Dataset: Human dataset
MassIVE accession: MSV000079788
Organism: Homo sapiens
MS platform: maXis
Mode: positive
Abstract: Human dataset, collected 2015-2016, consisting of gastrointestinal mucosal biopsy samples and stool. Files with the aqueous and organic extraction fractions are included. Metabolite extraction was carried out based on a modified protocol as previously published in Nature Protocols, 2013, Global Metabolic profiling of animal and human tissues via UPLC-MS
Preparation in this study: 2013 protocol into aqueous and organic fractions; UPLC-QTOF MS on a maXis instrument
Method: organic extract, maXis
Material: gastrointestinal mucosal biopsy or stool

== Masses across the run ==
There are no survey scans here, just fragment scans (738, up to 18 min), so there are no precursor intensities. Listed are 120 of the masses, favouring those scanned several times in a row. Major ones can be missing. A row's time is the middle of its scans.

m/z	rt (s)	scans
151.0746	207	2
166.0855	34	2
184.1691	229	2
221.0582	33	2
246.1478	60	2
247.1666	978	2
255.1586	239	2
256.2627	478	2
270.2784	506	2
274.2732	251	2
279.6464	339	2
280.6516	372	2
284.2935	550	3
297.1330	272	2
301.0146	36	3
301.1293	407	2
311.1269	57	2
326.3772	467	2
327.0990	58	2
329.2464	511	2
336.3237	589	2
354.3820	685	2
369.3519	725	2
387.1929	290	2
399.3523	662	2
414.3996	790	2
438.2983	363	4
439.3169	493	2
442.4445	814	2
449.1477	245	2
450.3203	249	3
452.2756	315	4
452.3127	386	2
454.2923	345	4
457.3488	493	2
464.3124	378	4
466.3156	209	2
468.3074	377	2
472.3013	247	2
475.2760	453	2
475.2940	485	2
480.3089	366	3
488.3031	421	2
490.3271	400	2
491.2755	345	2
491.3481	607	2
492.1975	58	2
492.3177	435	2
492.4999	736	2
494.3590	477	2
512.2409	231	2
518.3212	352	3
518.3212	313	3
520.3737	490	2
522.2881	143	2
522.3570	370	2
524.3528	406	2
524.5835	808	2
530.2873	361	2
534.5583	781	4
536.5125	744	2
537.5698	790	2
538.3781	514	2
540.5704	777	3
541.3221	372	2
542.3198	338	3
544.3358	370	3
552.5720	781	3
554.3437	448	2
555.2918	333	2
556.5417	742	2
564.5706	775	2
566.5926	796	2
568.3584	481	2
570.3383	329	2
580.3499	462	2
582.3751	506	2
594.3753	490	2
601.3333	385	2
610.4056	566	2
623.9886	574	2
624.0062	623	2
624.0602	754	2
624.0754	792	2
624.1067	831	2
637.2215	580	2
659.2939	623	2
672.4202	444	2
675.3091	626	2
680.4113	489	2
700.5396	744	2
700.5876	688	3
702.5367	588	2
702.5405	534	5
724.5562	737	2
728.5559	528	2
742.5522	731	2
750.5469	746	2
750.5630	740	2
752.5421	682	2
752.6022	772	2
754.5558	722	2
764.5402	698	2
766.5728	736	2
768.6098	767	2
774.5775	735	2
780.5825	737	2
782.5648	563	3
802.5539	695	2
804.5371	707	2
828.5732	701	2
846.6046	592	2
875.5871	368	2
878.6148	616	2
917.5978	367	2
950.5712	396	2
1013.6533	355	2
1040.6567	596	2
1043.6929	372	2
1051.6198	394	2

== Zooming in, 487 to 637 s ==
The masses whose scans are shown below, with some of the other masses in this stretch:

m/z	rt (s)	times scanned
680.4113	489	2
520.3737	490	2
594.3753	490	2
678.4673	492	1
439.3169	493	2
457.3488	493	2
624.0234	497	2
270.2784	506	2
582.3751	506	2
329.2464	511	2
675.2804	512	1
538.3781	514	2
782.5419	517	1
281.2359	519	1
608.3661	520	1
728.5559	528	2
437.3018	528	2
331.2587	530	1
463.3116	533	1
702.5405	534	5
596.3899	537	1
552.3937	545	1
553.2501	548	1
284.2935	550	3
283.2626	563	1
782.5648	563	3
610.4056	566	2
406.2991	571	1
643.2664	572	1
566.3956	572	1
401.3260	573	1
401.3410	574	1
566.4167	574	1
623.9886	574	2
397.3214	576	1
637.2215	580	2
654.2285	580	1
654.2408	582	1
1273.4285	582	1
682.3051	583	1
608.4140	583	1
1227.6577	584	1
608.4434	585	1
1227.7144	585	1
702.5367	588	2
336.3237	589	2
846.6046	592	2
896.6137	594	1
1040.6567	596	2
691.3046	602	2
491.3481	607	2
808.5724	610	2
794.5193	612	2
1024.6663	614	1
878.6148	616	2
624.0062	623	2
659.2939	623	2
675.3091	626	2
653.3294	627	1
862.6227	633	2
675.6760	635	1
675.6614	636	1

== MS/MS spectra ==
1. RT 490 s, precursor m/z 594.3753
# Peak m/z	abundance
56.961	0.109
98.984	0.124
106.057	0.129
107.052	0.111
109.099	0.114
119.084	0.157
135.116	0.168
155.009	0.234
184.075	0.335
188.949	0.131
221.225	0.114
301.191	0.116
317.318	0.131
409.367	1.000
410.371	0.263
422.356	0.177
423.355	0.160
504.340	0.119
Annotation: Likely the lipid PS O-23:1 (C29H56NO9P, [M+H]+). A better scan would help confirm this. (p = 0.71).
Annotated peaks:
- 504.340 = C26H51NO6P+ (loss of C3H6O3)
- 423.355 = C23H52O4P+ (loss of C6H5NO5)
- 409.367 = C26H49O3+ (loss of C3H8NO6P)
- 317.318 = C23H41+
- 221.225 = C16H29+
- 184.075 = C12H10NO+
- 155.009 = C3H8O5P+
- 135.116 = C10H15+
- 119.084 = C9H11+
- 109.099 = C8H13+
- 98.984 = H4O4P+

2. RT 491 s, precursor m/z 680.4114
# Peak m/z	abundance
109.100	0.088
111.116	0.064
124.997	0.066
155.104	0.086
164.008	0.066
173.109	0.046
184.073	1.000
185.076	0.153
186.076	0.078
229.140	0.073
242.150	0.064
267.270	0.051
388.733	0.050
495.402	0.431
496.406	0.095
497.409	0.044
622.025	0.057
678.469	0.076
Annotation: A weak lead: PS 27:1;O, C33H62NO11P, [M+H]+. (p = 0.61).
Annotated peaks:
- 495.402 = C30H55O5+ (loss of C3H8NO6P)
- 242.150 = C9H25NO4P+
- 184.073 = C5H15NO4P+
- 111.116 = C8H15+
- 109.100 = C8H13+

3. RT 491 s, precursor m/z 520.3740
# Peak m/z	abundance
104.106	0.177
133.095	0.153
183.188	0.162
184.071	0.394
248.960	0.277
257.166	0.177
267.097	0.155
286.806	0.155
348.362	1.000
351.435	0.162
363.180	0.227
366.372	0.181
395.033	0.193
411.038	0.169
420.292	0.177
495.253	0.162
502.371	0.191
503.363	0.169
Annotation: Ion formula probably C27H55NO6P+. A better scan would help confirm this.

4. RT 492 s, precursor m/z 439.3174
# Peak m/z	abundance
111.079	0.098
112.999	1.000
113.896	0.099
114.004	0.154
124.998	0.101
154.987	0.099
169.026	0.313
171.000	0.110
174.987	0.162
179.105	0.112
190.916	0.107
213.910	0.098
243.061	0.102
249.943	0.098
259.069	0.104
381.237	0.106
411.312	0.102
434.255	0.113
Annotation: Ion formula probably C22H48O6P+. A better scan would help confirm this. (p = 0.73).
Annotated peaks:
- 381.237 = C18H38O6P+ (loss of C4H10)
- 179.105 = C11H15O2+
- 124.998 = C2H6O4P+
- 112.999 = CH6O4P+
- 111.079 = C7H11O+
Ranked candidates for C22H47O6P [M+H]+:
- mLPA(O-18:0), CCCCCCCCCCCCCCCCCCOCC(O)COP(=O)(O)OC: 0.13
- CCCCCCCCCCCCCCCCOCC(COCC)OP(=O)(O)OC: 0.08
- something else: 0.79

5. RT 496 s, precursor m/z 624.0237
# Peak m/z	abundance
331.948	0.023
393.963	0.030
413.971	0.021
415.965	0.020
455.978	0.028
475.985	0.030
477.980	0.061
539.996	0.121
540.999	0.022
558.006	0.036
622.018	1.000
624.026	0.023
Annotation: Reads as inorganic or metal-containing ion. A better scan would help confirm this. (p = 0.75)

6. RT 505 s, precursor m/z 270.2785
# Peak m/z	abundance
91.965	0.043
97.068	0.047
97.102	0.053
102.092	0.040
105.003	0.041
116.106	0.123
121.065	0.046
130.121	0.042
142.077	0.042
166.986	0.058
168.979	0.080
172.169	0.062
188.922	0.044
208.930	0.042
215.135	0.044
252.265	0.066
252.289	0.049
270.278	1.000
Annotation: Ion formula probably C17H36NO+.

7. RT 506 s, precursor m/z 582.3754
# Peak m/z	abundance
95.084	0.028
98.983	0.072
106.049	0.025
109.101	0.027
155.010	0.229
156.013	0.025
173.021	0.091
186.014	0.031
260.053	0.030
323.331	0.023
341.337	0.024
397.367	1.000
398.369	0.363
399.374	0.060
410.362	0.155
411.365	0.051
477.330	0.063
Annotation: A weak lead: LPS 22:0, C28H56NO9P, [M+H]+. (p = 0.62).
Annotated peaks:
- 477.330 = C25H50O6P+ (loss of C3H7NO3)
- 410.362 = C25H48NO3+ (loss of C3H9O6P)
- 397.367 = C25H49O3+ (loss of C3H8NO6P)
- 155.010 = C3H8O5P+
- 98.983 = H4O4P+

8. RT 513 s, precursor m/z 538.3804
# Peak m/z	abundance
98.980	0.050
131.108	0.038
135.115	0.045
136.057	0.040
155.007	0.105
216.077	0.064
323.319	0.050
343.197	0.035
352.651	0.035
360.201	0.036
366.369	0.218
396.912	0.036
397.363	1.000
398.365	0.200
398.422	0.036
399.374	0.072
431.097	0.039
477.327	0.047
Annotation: A weak lead: LPE 22:0, C27H56NO7P, [M+H]+. A better scan would help confirm this. (p = 0.66).
Annotated peaks:
- 397.363 = C25H49O3+ (loss of C2H8NO4P)
- 366.369 = C24H48NO+ (loss of C3H9O6P)
- 216.077 = C9H15NO3P+
- 135.115 = C10H15+

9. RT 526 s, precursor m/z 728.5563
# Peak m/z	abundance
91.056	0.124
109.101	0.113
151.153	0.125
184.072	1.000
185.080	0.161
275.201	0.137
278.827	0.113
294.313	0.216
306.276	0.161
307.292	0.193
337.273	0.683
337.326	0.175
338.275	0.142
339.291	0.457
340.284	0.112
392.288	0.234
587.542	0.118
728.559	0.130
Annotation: Ion formula probably C41H79NO7P+. (p = 0.76). Likely class: Glycerophospholipids.
Annotated peaks:
- 728.559 = C41H79NO7P+ precursor
- 587.542 = C39H71O3+ (loss of C2H8NO4P)
- 392.288 = C20H43NO4P+
- 340.284 = C20H38NO3+
- 337.273 = C21H37O3+
- 306.276 = C20H36NO+
- 294.313 = C20H40N+
- 275.201 = C18H27O2+
- 185.080 = C9H13O4+
- 184.072 = C5H15NO4P+
- 109.101 = C8H13+

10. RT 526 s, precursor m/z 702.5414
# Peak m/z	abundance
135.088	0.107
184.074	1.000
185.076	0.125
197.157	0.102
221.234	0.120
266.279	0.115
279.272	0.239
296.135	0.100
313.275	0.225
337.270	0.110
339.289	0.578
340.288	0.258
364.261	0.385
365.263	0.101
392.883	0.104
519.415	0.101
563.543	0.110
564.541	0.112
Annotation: Ion formula probably C39H77NO7P+. (p = 0.59). Likely class: Glycerophospholipids.
Annotated peaks:
- 563.543 = C37H71O3+ (loss of C2H6NO4P)
- 519.415 = C29H60O5P+ (loss of C10H17NO2)
- 339.289 = C21H39O3+
- 337.270 = C21H37O3+

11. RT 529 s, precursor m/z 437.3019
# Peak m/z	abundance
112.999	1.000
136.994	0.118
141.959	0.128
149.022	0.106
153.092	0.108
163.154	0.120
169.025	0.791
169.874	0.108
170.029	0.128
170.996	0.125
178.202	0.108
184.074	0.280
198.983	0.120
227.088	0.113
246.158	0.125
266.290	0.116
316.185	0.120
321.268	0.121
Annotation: Fragments with one fitting formula: 163.154 C6H19N4O+, 153.092 C9H13O2+. No formula scored well. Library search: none.

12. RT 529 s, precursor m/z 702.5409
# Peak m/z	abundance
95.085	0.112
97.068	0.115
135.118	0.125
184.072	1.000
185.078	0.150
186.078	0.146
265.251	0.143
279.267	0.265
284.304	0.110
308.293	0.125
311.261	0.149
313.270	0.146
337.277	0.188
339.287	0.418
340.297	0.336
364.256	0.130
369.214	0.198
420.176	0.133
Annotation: Ion formula probably C39H77NO7P+. (p = 0.56). Likely class: Glycerophospholipids.
Annotated peaks:
- 364.256 = C18H39NO4P+
- 340.297 = C24H38N+
- 339.287 = C21H39O3+
- 313.270 = C19H37O3+
- 308.293 = C20H38NO+
- 279.267 = C19H35O+
- 265.251 = C18H33O+
- 184.072 = C5H15NO4P+
- 95.085 = C7H11+

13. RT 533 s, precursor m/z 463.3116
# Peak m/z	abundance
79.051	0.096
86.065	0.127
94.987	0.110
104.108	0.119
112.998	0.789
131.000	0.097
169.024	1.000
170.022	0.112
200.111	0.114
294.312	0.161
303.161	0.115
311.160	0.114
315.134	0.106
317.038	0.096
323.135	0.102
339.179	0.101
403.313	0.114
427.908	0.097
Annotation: Fragments with one fitting formula: 104.108 C5H14NO+. No formula scored well. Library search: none.

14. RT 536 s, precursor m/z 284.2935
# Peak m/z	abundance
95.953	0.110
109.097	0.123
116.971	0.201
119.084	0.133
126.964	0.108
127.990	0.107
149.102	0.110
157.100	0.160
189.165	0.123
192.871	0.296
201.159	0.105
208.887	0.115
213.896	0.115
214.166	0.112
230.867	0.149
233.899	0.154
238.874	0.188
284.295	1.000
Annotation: Ion formula probably C18H38NO+. A better scan would help confirm this. Much of the strong signal is not assigned to this ion.

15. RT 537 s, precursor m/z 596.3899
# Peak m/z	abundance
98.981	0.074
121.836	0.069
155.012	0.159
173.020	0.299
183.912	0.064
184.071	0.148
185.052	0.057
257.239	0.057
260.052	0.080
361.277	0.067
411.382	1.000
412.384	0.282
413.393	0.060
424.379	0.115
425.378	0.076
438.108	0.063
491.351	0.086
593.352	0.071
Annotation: Likely the lipid LPS 23:0 (C29H58NO9P, [M+H]+). (p = 0.81).
Annotated peaks:
- 424.379 = C26H50NO3+ (loss of C3H9O6P)
- 411.382 = C26H51O3+ (loss of C3H8NO6P)
- 173.020 = C3H10O6P+

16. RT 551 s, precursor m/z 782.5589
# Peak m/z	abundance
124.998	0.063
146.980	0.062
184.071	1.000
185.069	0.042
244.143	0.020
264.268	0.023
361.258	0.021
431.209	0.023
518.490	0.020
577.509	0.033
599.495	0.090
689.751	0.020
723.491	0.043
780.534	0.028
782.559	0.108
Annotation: Ion formula probably C42H82NNaO8P+. A better scan would help confirm this. (p = 0.59).
Annotated peaks:
- 782.559 = C42H82NNaO8P+ precursor
- 723.491 = C39H73NaO8P+ (loss of C3H9N)
- 146.980 = C2H5NaO4P+

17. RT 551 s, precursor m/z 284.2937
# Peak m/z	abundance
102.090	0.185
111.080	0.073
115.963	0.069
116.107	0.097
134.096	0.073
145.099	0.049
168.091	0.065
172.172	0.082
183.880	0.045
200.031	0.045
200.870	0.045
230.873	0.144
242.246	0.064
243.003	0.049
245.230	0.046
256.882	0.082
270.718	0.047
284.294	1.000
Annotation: Ion formula probably C18H38NO+.

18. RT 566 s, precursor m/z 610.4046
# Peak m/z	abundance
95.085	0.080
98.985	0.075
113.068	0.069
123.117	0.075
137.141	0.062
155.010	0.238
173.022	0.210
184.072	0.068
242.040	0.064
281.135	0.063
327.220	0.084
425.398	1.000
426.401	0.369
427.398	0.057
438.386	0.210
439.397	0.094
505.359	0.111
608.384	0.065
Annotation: Likely the lipid LPS 24:0 (C30H60NO9P, [M+H]+). (p = 0.78).
Annotated peaks:
- 425.398 = C27H53O3+ (loss of C3H8NO6P)
- 281.135 = C15H21O5+
- 242.040 = C6H13NO7P+
- 184.072 = C5H15NO4P+
- 155.010 = C3H8O5P+
- 123.117 = C9H15+
- 98.985 = H4O4P+
- 95.085 = C7H11+

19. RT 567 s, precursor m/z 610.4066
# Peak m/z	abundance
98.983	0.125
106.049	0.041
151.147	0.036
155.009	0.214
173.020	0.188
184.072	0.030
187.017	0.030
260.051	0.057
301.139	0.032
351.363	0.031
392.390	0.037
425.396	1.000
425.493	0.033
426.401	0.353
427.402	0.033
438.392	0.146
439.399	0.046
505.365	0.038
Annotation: Likely the lipid LPS 24:0 (C30H60NO9P, [M+H]+). (p = 0.81).
Annotated peaks:
- 438.392 = C27H52NO3+ (loss of C3H9O6P)
- 425.396 = C27H53O3+ (loss of C3H8NO6P)
- 260.051 = C6H15NO8P+
- 173.020 = C3H10O6P+
- 155.009 = C3H8O5P+
- 106.049 = C3H8NO3+
- 98.983 = H4O4P+

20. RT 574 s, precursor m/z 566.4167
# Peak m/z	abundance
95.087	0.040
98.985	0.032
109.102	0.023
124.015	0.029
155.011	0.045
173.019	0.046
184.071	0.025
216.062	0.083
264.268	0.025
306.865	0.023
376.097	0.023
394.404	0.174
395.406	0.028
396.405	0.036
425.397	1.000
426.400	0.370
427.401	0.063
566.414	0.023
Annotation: Level 3: LPE 24:0 | C29H60NO7P | [M+H]+.
Annotated peaks:
- 566.414 = C29H61NO7P+ precursor
- 425.397 = C27H53O3+ (loss of C2H8NO4P)
- 394.404 = C26H52NO+ (loss of C3H9O6P)
- 216.062 = C5H15NO6P+
- 173.019 = C3H10O6P+

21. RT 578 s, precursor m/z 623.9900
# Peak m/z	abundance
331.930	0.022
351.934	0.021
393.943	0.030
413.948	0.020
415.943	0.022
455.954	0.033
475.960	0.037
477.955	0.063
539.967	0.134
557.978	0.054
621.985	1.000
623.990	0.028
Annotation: Reads as inorganic or metal-containing ion. (p = 0.80)

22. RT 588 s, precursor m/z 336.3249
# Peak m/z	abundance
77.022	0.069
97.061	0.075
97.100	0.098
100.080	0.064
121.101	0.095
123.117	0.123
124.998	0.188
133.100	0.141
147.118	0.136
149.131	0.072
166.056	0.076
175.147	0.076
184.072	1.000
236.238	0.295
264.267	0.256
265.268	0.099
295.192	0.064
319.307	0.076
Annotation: Fragments with one fitting formula: 123.117 C9H15+, 121.101 C9H13+, 97.100 C7H13+, 77.022 C2H5O3+. No formula scored well. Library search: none.

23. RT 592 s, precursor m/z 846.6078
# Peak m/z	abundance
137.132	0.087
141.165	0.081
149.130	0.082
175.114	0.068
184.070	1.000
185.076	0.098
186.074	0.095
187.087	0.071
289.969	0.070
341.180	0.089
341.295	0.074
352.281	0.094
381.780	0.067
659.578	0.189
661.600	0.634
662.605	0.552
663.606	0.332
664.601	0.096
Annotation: Ion formula probably C49H85NO8P+. A better scan would help confirm this. (p = 0.74).
Annotated peaks:
- 663.606 = C46H79O2+ (loss of C3H6NO6P)
- 662.605 = C42H80NO4+ (loss of C7H5O4P)
- 352.281 = C21H38NO3+
- 149.130 = C11H17+
- 137.132 = C10H17+

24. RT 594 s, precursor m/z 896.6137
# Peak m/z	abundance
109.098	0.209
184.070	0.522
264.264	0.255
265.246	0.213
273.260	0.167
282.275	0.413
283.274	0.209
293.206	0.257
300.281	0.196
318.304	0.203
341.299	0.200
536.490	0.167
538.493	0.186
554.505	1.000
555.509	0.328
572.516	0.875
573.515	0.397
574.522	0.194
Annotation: Formula only (level 4): ion C53H87NO8P+; adduct uncertain.
Annotated peaks:
- 538.493 = C37H64NO+
- 282.275 = C18H36NO+

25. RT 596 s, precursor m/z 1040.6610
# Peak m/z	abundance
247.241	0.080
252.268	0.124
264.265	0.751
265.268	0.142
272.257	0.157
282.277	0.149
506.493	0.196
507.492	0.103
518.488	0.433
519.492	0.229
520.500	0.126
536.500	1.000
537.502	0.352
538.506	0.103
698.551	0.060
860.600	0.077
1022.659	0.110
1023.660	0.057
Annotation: Ion formula probably C52H98NO19+. (p = 0.59).
Annotated peaks:
- 1022.659 = C52H96NO18+ (loss of H2O)
- 860.600 = C46H86NO13+ (loss of C6H12O6)
- 698.551 = C40H76NO8+
- 519.492 = C38H63+
- 518.488 = C34H64NO2+
- 507.492 = C37H63+
- 506.493 = C33H64NO2+
- 282.277 = C18H36NO+
- 272.257 = C16H34NO2+
- 264.265 = C18H34N+
- 252.268 = C17H34N+
- 247.241 = C18H31+

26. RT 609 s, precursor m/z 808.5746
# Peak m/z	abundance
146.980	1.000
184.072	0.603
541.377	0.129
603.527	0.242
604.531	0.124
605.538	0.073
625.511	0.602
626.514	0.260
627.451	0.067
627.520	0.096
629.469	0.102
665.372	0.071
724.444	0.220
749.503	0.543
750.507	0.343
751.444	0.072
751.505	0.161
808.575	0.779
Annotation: Ion formula probably C42H83NO11P+. A better scan would help confirm this. (p = 0.69).
Annotated peaks:
- 808.575 = C42H83NO11P+ precursor
- 604.531 = C38H70NO4+
- 184.072 = C5H15NO4P+
Ranked candidates for C42H82NO11P [M+H]+:
- CCCCCCCCCCCCCCCC(=O)OCC(COP(=O)([O-])OCC[N+](C)(C)C)OC(=O)CCCCCCCC1OOC(CCCCCCCC)O1: 0.28
- something else: 0.72

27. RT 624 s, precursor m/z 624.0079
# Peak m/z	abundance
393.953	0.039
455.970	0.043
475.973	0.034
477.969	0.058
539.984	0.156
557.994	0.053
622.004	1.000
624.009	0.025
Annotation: Reads as inorganic or metal-containing ion. (p = 0.80)

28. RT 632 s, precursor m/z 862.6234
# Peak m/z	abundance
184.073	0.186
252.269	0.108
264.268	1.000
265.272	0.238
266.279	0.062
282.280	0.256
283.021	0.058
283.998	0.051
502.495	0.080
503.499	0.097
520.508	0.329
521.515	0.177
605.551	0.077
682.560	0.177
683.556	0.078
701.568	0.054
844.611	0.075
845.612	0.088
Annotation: Likely formula C46H87NO13 ([M+H]+, ion C46H88NO13+). (p = 0.99). Likely class: Sphingolipids.
Annotated peaks:
- 844.611 = C46H86NO12+ (loss of H2O)
- 701.568 = C44H77O6+
- 683.556 = C44H75O5+
- 682.560 = C40H76NO7+ (loss of C6H12O6)
- 605.551 = C39H73O4+
- 520.508 = C34H66NO2+
- 502.495 = C34H64NO+
- 282.280 = C18H36NO+
- 264.268 = C18H34N+
- 252.269 = C17H34N+

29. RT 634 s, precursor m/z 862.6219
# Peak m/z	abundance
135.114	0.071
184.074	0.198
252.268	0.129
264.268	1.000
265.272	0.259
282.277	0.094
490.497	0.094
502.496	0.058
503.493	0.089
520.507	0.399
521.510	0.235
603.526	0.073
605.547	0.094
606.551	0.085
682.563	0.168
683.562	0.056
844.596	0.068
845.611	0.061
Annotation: Level 3: C46H87NO13 | [M+H]+ | Hex2Cer 18:1;O2/16:0 or isomer. Double-bond positions are not determined. (dihexosylceramide).
Annotated peaks:
- 683.562 = C44H75O5+
- 682.563 = C40H76NO7+ (loss of C6H12O6)
- 520.507 = C34H66NO2+
- 502.496 = C34H64NO+
- 490.497 = C33H64NO+
- 282.277 = C18H36NO+
- 264.268 = C18H34N+
- 252.268 = C17H34N+

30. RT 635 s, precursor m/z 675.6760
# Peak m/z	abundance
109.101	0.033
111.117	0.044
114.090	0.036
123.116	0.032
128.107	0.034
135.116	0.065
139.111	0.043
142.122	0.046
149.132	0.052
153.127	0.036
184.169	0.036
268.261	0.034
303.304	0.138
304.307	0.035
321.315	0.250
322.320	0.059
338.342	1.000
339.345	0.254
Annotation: The ion is C44H87N2O2+. (p = 0.99). Likely class: Fatty Acyls.
Annotated peaks:
- 338.342 = C22H44NO+
- 321.315 = C22H41O+
- 303.304 = C22H39+
- 149.132 = C11H17+
- 142.122 = C8H16NO+
- 139.111 = C9H15O+
- 135.116 = C10H15+
- 111.117 = C8H15+

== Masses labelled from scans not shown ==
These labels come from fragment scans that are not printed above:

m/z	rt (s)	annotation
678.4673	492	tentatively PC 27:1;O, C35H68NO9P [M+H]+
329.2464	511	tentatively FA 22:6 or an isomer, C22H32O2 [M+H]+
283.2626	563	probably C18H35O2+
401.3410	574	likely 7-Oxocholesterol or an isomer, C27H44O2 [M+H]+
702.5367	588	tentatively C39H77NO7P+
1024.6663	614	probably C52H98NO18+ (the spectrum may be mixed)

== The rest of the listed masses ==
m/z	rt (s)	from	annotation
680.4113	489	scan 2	tentatively PS 27:1;O, C33H62NO11P [M+H]+
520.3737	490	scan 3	tentatively C27H55NO6P+
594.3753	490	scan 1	likely PS O-23:1, C29H56NO9P [M+H]+
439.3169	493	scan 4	tentatively C22H48O6P+
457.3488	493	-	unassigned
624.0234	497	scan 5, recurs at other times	probably an inorganic or metal-containing ion (perhaps background, or a peak's tail)
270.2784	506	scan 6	tentatively C17H36NO+
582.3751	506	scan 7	tentatively LPS 22:0, C28H56NO9P [M+H]+
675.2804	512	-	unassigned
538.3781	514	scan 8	tentatively LPE 22:0, C27H56NO7P [M+H]+
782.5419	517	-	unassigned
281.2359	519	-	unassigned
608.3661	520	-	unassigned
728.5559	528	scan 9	tentatively C41H79NO7P+
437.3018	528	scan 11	unassigned
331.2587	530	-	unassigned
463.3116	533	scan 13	unassigned
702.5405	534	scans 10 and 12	tentatively C39H77NO7P+
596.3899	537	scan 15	likely LPS 23:0, C29H58NO9P [M+H]+
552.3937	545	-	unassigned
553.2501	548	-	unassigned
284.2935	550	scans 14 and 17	tentatively C18H38NO+ (the spectrum may be mixed)
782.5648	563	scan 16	tentatively C42H82NNaO8P+
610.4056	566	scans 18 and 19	likely LPS 24:0, C30H60NO9P [M+H]+
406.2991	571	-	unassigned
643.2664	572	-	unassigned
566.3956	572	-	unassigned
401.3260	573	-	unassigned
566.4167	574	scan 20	LPE 24:0, C29H60NO7P [M+H]+
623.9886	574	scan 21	probably an inorganic or metal-containing ion
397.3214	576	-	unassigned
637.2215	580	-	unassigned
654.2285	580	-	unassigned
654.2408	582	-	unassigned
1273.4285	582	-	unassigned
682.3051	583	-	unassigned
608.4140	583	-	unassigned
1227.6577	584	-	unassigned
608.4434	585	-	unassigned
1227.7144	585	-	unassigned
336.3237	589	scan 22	unassigned
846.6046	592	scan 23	tentatively C49H85NO8P+
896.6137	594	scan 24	C53H87NO8P+
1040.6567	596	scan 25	tentatively C52H98NO19+
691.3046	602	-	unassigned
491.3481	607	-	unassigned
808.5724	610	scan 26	tentatively C42H83NO11P+
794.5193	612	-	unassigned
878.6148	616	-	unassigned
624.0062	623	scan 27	probably an inorganic or metal-containing ion
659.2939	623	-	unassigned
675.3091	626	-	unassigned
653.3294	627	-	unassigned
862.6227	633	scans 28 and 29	tentatively Hex2Cer 18:1;O2/16:0 or an isomer, C46H87NO13 [M+H]+
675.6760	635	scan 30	C44H87N2O2+
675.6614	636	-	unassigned